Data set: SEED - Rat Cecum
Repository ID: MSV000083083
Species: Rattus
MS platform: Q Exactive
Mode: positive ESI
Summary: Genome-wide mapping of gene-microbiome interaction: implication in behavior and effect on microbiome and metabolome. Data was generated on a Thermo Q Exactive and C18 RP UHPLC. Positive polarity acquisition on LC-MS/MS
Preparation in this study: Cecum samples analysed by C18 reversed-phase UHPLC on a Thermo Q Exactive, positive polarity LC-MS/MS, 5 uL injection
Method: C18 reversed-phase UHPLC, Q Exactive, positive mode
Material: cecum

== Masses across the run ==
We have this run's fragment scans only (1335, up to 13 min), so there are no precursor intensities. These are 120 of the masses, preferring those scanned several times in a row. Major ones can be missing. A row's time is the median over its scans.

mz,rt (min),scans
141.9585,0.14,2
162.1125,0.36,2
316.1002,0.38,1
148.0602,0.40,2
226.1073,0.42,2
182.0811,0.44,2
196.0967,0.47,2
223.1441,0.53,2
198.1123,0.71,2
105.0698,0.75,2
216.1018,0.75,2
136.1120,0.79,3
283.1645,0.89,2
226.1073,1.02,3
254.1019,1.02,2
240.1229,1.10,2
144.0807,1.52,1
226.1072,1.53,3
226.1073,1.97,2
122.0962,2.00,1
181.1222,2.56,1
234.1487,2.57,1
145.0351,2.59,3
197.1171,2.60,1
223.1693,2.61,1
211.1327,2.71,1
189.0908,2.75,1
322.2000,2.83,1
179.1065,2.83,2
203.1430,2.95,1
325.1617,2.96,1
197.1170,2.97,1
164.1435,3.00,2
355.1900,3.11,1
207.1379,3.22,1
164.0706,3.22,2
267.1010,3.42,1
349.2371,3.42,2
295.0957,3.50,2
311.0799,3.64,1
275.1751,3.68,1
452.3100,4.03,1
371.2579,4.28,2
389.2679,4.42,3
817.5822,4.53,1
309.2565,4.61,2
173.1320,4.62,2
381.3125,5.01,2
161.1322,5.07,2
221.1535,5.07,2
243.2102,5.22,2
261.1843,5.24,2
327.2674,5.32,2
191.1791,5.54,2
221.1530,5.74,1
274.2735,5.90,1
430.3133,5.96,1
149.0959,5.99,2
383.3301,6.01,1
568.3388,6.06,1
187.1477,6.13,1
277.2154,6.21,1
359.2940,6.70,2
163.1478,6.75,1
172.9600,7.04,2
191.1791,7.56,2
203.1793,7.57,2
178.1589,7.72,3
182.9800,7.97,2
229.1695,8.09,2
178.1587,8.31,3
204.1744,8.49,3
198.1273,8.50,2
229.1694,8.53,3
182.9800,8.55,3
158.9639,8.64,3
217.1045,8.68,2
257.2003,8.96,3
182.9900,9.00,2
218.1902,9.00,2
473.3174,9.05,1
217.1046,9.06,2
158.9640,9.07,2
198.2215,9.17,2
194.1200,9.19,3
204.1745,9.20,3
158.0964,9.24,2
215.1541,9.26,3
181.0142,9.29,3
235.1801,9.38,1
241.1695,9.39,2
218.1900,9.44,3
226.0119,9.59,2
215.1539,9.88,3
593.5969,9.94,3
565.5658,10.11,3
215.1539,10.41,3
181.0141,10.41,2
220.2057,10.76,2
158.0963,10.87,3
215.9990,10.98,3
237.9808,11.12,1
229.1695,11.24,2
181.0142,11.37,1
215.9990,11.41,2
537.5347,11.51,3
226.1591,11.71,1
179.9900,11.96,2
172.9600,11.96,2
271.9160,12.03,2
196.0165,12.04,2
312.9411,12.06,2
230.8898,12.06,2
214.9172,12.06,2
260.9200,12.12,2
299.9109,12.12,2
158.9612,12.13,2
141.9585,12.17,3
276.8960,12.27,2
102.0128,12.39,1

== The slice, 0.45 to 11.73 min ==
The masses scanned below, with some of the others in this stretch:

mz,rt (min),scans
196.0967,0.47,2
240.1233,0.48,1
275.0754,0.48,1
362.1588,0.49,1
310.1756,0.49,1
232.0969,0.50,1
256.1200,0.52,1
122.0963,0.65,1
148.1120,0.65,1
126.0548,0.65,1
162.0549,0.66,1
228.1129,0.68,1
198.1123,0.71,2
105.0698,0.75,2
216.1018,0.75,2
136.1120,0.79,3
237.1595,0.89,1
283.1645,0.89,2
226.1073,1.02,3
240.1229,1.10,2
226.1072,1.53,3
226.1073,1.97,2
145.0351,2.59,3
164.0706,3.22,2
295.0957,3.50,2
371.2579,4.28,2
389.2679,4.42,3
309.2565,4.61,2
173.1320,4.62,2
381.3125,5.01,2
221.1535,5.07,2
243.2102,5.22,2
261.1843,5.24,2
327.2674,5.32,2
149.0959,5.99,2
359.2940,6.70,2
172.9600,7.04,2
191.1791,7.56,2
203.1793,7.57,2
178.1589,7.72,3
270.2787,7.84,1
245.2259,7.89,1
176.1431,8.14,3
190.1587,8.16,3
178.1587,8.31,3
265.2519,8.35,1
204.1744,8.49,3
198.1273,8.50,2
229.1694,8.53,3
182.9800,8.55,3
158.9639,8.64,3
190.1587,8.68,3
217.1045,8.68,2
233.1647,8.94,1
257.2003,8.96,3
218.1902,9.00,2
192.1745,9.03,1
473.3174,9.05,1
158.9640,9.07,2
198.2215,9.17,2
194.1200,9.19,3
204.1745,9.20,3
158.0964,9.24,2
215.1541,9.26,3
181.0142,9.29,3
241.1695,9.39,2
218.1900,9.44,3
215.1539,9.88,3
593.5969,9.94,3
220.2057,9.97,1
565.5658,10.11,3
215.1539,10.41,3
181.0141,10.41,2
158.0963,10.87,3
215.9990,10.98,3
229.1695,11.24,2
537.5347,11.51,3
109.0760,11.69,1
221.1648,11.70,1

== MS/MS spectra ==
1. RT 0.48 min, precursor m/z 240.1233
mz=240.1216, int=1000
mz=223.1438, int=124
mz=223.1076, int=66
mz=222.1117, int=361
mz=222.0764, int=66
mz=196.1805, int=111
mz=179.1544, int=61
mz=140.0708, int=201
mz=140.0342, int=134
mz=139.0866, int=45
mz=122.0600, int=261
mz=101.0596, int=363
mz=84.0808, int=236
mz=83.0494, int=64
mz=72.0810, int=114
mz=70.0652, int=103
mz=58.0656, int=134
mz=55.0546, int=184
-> Ion formula C12H18NO4+; adduct and structure open. A better scan would help confirm this.
Fragment ions:
  55.0546: C4H7+
  58.0656: C3H8N+
  70.0652: C4H8N+
  72.0810: C4H10N+
  83.0494: C5H7O+
  84.0808: C5H10N+
  101.0596: C5H9O2+
  122.0600: C7H8NO+
  140.0342: C6H6NO3+
  140.0708: C7H10NO2+
  222.1117: C12H16NO3+ loss of H2O
  240.1216: C12H18NO4+ precursor

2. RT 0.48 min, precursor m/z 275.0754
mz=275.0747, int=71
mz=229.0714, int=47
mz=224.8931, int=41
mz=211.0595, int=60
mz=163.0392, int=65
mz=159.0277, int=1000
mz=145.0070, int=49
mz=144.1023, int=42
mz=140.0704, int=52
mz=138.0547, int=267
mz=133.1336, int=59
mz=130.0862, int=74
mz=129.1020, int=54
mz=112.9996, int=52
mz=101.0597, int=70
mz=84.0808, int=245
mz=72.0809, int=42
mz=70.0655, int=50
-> Likely Deoxyinosine, O=c1[nH]cnc2c1ncn2C1CC(O)C(CO)O1 (C10H12N4O4, [M+Na]+). Likely class: Purine nucleosides.
Chance of each structure for C10H12N4O4 [M+Na]+:
  Deoxyinosine, O=c1[nH]cnc2c1ncn2C1CC(O)C(CO)O1, p=0.70
  something else, p=0.30
Fragment ions:
  70.0655: C4H8N+
  72.0809: C4H10N+
  84.0808: C5H10N+
  101.0597: C5H9O2+
  138.0547: C7H8NO2+
  140.0704: C7H10NO2+
  159.0277: C5H4N4NaO+
  211.0595: C9H8N4NaO+ loss of CH2O2 + H2O
  275.0747: C10H12N4NaO4+ precursor

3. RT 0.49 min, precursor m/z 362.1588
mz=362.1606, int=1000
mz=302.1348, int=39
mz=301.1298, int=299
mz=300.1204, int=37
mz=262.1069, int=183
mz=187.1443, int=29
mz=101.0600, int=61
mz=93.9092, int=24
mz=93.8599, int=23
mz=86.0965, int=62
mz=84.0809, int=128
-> Small ions: 101.0600 C5H9O2+, 86.0965 C5H12N+, 84.0809 C5H10N+. Possible markers: 86.0965 (leucine or isoleucine immonium), 84.0809 (lysine or pipecolate immonium).

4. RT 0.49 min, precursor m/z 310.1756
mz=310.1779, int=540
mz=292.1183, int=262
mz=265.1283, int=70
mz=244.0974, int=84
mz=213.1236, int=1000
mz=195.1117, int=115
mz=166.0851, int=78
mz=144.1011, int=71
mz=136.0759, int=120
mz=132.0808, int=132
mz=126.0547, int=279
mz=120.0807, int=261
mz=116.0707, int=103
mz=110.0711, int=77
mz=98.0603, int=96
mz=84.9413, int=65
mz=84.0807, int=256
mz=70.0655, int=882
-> Candidate ion formulas, none certain: C15H24N3O4+, score 0.82. Top candidate: [M+H]+ of C15H23N3O4. Assuming C15H24N3O4+: fragments: 213.1236 C10H17N2O3+, 195.1117 C10H15N2O2+, 166.0851 C9H12NO2+, 144.1011 C7H14NO2+, 136.0759 C8H10NO+, 132.0808 C9H10N+, 126.0547 C6H8NO2+, 120.0807 C8H10N+, 116.0707 C5H10NO2+, 110.0711 C5H8N3+, 98.0603 C5H8NO+, 84.0807 C5H10N+, 70.0655 C4H8N+.

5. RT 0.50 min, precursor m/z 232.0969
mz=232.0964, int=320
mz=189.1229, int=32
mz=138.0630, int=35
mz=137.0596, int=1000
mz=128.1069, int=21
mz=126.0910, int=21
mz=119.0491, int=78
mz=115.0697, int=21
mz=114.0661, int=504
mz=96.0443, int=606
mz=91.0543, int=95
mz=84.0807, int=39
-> Tentative composition C13H14NO3+.
Chance of each structure for C13H14NO3 [M]+:
  Oc1ccc[n+](CCc2ccc(O)c(O)c2)c1 (in silico), p=0.18
  something else, p=0.82
Fragment ions:
  91.0543: C7H7+
  96.0443: C5H6NO+
  119.0491: C8H7O+
  137.0596: C8H9O2+ loss of C5H5NO
  232.0964: C13H14NO3+ precursor

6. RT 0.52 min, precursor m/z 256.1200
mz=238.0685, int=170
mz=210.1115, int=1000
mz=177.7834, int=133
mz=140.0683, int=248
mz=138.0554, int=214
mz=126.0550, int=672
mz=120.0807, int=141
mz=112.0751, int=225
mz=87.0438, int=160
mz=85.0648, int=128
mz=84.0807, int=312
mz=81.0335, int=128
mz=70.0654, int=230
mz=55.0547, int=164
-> Small ions: 138.0554 C7H8NO2+, 120.0807 C8H10N+, 85.0648 C5H9O+, 84.0807 C5H10N+, 81.0335 C5H5O+, 70.0654 C4H8N+, 55.0547 C4H7+. Possible markers: 84.0807 (lysine or pipecolate immonium), 70.0654 (proline immonium).

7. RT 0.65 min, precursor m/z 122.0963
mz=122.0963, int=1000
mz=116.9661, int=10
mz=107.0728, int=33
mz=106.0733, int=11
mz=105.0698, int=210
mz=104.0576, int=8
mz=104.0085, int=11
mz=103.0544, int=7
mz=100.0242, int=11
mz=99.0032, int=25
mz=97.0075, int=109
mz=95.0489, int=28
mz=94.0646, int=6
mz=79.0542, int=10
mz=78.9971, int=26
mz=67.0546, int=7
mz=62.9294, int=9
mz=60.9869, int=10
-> Ion formula C8H12N+; adduct and structure open.

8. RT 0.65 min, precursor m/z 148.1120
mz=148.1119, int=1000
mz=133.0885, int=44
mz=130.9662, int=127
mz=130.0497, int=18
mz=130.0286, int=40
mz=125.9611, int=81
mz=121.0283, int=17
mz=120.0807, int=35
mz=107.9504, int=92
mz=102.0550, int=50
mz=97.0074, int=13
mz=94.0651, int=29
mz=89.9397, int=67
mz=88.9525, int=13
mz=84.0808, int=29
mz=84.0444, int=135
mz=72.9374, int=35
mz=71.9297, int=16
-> Tentative composition C10H14N+. This ion alone may not settle the call.

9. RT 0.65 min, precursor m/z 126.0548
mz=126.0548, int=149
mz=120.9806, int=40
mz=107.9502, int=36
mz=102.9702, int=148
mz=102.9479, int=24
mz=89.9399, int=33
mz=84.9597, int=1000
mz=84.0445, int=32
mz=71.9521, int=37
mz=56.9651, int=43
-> Ion formula C6H8NO2+; adduct and structure open. A better scan would help confirm this. Some main peaks are unassigned, so the spectrum may be mixed.

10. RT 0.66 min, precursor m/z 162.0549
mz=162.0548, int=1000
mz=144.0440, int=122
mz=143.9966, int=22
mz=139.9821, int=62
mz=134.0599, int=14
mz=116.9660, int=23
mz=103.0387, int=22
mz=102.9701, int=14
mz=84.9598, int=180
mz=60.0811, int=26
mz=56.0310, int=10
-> Ion formula C9H8NO2+; adduct and structure open.

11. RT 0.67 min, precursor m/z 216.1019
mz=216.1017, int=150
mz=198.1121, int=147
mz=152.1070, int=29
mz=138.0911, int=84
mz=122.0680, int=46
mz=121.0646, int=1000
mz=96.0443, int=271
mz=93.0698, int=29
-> Tentative composition C13H14NO2+.
Fragment ions:
  96.0443: C5H6NO+
  121.0646: C8H9O+ loss of C5H5NO
  216.1017: C13H14NO2+ precursor

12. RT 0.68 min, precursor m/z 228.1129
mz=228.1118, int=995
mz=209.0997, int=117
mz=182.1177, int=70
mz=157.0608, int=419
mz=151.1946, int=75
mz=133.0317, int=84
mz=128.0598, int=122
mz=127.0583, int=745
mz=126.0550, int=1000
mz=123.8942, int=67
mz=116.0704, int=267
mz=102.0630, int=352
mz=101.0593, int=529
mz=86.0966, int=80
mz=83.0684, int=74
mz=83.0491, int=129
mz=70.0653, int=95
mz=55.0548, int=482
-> Small ions: 86.0966 C5H12N+, 70.0653 C4H8N+, 55.0548 C4H7+.

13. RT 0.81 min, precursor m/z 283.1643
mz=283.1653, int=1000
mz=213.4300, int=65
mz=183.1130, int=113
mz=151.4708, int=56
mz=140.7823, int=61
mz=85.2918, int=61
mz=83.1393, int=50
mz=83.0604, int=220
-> Tentative composition C14H23N2O4+. A better scan would help confirm this.
Fragment ions:
  83.0604: C4H7N2+
  183.1130: C9H15N2O2+
  283.1653: C14H23N2O4+ precursor

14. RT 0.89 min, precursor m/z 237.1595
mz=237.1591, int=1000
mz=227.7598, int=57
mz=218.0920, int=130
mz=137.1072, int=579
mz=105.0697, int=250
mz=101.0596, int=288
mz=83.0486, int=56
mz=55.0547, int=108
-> Likely formula C13H20N2O2 ([M+H]+, ion C13H21N2O2+). A better scan would help confirm this.
Fragment ions:
  55.0547: C4H7+
  83.0486: C5H7O+
  101.0596: C5H9O2+
  105.0697: C8H9+
  137.1072: C8H13N2+
  237.1591: C13H21N2O2+ precursor

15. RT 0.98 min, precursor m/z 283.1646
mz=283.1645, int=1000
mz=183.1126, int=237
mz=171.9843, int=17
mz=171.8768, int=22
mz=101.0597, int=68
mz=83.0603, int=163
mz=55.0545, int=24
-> Tentative composition C14H23N2O4+.
Chance of each structure for C14H23N2O4 [M]+:
  Cc1n(CCCCC(=O)O)cc[n+]1CCCCC(=O)O (in silico), p=0.16
  something else, p=0.84
Fragment ions:
  55.0545: C4H7+
  83.0603: C4H7N2+
  101.0597: C5H9O2+
  183.1126: C9H15N2O2+
  283.1645: C14H23N2O4+ precursor

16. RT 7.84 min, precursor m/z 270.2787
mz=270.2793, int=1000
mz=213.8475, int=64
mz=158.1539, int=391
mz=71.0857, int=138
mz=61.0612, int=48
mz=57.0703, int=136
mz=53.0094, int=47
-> Likely formula C17H35NO ([M+H]+, ion C17H36NO+).
Chance of each structure for C17H35NO [M+H]+:
  N,N-bis(2-ethylhexyl)formamide, CCCCC(CC)CN(C=O)CC(CC)CCCC, p=0.28
  N,N-dioctylformamide, CCCCCCCCN(C=O)CCCCCCCC, p=0.06
  N-octylnonanamide, CCCCCCCCNC(=O)CCCCCCCC, p=0.04
  something else, p=0.62
Fragment ions:
  57.0703: C4H9+
  71.0857: C5H11+
  158.1539: C9H20NO+
  270.2793: C17H36NO+ precursor

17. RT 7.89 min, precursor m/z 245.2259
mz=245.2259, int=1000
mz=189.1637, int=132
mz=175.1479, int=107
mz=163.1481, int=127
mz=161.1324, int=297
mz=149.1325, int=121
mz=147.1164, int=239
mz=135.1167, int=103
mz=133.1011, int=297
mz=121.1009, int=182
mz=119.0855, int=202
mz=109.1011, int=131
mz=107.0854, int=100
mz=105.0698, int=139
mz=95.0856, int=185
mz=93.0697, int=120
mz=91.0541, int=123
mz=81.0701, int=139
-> Ion formula C18H29+; adduct and structure open.
Fragment ions:
  81.0701: C6H9+
  91.0541: C7H7+
  93.0697: C7H9+
  95.0856: C7H11+
  105.0698: C8H9+
  107.0854: C8H11+
  109.1011: C8H13+
  119.0855: C9H11+
  121.1009: C9H13+
  133.1011: C10H13+
  135.1167: C10H15+
  147.1164: C11H15+ loss of C7H14
  149.1325: C11H17+ loss of C7H12
  161.1324: C12H17+ loss of C6H12
  163.1481: C12H19+ loss of C6H10
  175.1479: C13H19+ loss of C5H10
  189.1637: C14H21+ loss of C4H8
  245.2259: C18H29+ precursor

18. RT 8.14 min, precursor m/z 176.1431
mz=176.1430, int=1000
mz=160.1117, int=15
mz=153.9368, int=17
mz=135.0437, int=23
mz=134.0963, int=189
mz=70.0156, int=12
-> Ion formula C12H18N+; adduct and structure open.
Fragment ions:
  134.0963: C9H12N+ loss of C3H6
  160.1117: C11H14N+ loss of CH4
  176.1430: C12H18N+ precursor

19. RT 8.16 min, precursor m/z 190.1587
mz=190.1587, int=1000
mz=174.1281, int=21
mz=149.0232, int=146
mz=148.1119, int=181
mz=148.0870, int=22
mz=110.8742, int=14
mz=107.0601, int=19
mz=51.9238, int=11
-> Ion formula C13H20N+; adduct and structure open.
Chance of each structure for C13H19N [M+H]+:
  3,3-dimethyl-6-propan-2-yl-1,2-dihydroindole, CC(C)c1ccc2c(c1)NCC2(C)C, p=0.04
  2-methyl-8-propan-2-yl-1,2,3,4-tetrahydroquinoline, CC1CCc2cccc(C(C)C)c2N1, p=0.04
  3,3-dimethyl-7-propan-2-yl-1,2-dihydroindole, CC(C)c1cccc2c1NCC2(C)C, p=0.04
  something else, p=0.88
Fragment ions:
  148.1119: C10H14N+ loss of C3H6
  174.1281: C12H16N+ loss of CH4
  190.1587: C13H20N+ precursor

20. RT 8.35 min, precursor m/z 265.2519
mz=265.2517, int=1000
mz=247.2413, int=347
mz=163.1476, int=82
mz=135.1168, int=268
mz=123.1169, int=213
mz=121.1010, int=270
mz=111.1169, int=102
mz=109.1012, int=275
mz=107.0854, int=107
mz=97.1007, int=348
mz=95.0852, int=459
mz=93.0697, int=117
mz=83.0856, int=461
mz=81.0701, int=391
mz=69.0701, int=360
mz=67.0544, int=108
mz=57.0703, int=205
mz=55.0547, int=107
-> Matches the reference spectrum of FA 18:1: C18H34O2, ion [M+H-H2O]+. Belongs to fatty acid.
Fragment ions:
  55.0547: C4H7+
  57.0703: C4H9+
  67.0544: C5H7+
  69.0701: C5H9+
  81.0701: C6H9+
  83.0856: C6H11+
  93.0697: C7H9+
  95.0852: C7H11+
  97.1007: C7H13+
  107.0854: C8H11+
  109.1012: C8H13+
  111.1169: C8H15+
  121.1010: C9H13+
  123.1169: C9H15+
  135.1168: C10H15+
  163.1476: C12H19+
  247.2413: C18H31+ loss of H2O
  265.2517: C18H33O+ precursor

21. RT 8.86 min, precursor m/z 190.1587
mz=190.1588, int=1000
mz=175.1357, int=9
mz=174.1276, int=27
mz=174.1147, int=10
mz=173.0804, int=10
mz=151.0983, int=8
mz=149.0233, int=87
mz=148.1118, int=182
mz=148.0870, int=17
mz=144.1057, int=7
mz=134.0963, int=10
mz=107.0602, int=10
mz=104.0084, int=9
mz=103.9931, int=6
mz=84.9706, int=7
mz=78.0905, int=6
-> Ion formula C13H20N+; adduct and structure open.
Chance of each structure for C13H19N [M+H]+:
  3,3-dimethyl-6-propan-2-yl-1,2-dihydroindole, CC(C)c1ccc2c(c1)NCC2(C)C, p=0.04
  2-methyl-8-propan-2-yl-1,2,3,4-tetrahydroquinoline, CC1CCc2cccc(C(C)C)c2N1, p=0.04
  3,3-dimethyl-7-propan-2-yl-1,2-dihydroindole, CC(C)c1cccc2c1NCC2(C)C, p=0.04
  something else, p=0.88
Fragment ions:
  134.0963: C9H12N+ loss of C4H8
  148.1118: C10H14N+ loss of C3H6
  174.1276: C12H16N+ loss of CH4
  190.1588: C13H20N+ precursor

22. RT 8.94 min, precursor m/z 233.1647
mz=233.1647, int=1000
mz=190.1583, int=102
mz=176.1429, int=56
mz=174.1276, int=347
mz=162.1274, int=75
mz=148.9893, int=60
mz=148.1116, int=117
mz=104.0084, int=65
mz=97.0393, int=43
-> Likely formula C14H20N2O ([M+H]+, ion C14H21N2O+).
Fragment ions:
  97.0393: C4H5N2O+
  148.1116: C10H14N+ loss of C4H7NO
  162.1274: C11H16N+ loss of C3H5NO
  174.1276: C12H16N+ loss of C2H5NO
  176.1429: C12H18N+ loss of C2H3NO
  190.1583: C13H20N+ loss of HNCO
  233.1647: C14H21N2O+ precursor

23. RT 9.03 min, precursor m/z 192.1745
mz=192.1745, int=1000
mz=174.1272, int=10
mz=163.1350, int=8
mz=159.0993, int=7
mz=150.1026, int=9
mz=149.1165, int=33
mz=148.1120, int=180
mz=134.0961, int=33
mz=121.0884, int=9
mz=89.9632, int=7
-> Ion formula C13H22N+; adduct and structure open.
Fragment ions:
  134.0961: C9H12N+ loss of C4H10
  148.1120: C10H14N+ loss of C3H8
  192.1745: C13H22N+ precursor

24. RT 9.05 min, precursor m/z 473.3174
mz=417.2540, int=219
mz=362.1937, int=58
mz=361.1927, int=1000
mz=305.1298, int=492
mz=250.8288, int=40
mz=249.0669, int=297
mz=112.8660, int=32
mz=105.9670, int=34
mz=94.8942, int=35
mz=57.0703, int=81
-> Likely formula C29H45O3P ([M+H]+, ion C29H46O3P+). Likely class: Benzene and substituted derivatives.
Chance of each structure for C29H45O3P [M+H]+:
  CC(C)(C)c1ccc(OP(C)(=O)Oc2ccc(C(C)(C)C)cc2C(C)(C)C)c(C(C)(C)C)c1, p=0.25
  bis(2,4-ditert-butylphenyl) methyl phosphite, COP(Oc1ccc(C(C)(C)C)cc1C(C)(C)C)Oc1ccc(C(C)(C)C)cc1C(C)(C)C, p=0.14
  Cc1cc(C(C)(C)C)c(OP(O)Oc2ccc(C(C)(C)C)cc2C(C)(C)C)c(C(C)(C)C)c1, p=0.11
  something else, p=0.50
Fragment ions:
  57.0703: C4H9+
  249.0669: C13H14O3P+
  305.1298: C17H22O3P+
  361.1927: C21H30O3P+
  417.2540: C25H38O3P+ loss of C4H8

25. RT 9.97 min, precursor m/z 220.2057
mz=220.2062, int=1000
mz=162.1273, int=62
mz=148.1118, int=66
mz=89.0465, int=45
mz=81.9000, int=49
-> Ion formula C15H26N+; adduct and structure open.
Fragment ions:
  148.1118: C10H14N+ loss of C5H12
  162.1273: C11H16N+ loss of C4H10
  220.2062: C15H26N+ precursor

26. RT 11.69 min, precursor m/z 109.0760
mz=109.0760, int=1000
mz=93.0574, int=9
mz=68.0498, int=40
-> Ion formula C6H9N2+; adduct and structure open.
Fragment ions:
  68.0498: C4H6N+ loss of C2H3N
  93.0574: C6H7N+•
  109.0760: C6H9N2+ precursor

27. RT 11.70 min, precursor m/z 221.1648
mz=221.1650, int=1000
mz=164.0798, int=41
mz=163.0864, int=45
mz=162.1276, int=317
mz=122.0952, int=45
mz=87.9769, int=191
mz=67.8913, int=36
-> Ion formula C13H21N2O+; adduct and structure open.
Fragment ions:
  162.1276: C11H16N+ loss of C2H5NO
  163.0864: C9H11N2O+ loss of C4H10
  221.1650: C13H21N2O+ precursor

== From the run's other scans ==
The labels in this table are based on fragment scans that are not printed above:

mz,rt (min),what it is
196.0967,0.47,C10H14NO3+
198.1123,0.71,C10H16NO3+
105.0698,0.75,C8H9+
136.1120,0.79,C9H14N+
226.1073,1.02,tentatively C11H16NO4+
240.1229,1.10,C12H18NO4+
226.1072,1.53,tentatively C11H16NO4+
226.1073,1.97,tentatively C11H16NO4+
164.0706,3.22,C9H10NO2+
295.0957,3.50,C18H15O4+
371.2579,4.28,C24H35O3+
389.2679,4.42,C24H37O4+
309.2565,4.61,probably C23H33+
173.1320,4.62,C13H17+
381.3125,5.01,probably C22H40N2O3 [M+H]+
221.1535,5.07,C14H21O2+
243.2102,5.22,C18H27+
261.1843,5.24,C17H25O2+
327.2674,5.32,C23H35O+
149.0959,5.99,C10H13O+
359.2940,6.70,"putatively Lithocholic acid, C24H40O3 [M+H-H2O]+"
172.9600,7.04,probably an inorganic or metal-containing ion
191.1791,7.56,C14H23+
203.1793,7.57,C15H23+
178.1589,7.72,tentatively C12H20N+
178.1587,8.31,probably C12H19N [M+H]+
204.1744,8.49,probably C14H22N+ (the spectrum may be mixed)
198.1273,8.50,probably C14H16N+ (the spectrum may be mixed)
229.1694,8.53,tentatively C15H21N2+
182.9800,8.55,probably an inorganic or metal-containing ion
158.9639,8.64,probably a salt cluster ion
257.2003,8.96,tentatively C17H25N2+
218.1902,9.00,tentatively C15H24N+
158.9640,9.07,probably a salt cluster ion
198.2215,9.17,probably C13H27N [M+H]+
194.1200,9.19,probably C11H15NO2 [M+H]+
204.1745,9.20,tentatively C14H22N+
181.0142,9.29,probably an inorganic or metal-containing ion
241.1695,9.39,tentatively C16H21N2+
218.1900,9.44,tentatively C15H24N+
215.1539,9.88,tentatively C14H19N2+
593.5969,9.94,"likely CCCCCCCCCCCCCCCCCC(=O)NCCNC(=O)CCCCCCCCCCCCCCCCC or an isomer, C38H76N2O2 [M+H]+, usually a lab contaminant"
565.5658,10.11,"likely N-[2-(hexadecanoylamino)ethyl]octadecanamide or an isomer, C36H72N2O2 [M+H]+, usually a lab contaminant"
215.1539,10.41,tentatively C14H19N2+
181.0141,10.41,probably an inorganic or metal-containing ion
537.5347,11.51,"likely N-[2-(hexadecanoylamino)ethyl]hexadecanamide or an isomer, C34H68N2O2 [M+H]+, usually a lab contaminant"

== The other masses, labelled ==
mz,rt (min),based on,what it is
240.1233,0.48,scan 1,probably C12H18NO4+
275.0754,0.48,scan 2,"likely Deoxyinosine, C10H12N4O4 [M+Na]+"
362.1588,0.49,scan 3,unknown
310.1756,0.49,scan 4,unknown
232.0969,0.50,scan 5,tentatively C13H14NO3+
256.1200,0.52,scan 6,unknown
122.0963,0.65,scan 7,probably C8H12N+
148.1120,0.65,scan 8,tentatively C10H14N+
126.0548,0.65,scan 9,probably C6H8NO2+ (the spectrum may be mixed)
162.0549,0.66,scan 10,probably C9H8NO2+
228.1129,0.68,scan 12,unknown
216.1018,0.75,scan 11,tentatively C13H14NO2+
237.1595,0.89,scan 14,probably C13H20N2O2 [M+H]+
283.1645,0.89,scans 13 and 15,tentatively C14H23N2O4+
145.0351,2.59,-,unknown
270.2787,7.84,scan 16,probably C17H35NO [M+H]+
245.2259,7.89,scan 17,C18H29+
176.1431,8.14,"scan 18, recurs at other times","C12H18N+ (perhaps background, or a peak's tail)"
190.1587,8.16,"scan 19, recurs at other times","C13H20N+ (perhaps background, or a peak's tail)"
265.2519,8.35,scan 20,"putatively FA 18:1, C18H34O2 [M+H-H2O]+"
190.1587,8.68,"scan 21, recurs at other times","C13H20N+ (perhaps background, or a peak's tail)"
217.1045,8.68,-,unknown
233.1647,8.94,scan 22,probably C14H20N2O [M+H]+
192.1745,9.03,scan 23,C13H22N+
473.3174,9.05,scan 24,probably C29H45O3P [M+H]+
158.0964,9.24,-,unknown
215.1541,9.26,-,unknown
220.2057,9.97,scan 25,C15H26N+
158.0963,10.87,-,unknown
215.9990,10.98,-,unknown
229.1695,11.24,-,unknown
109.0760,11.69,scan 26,C6H9N2+
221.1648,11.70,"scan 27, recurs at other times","C13H21N2O+ (perhaps background, or a peak's tail)"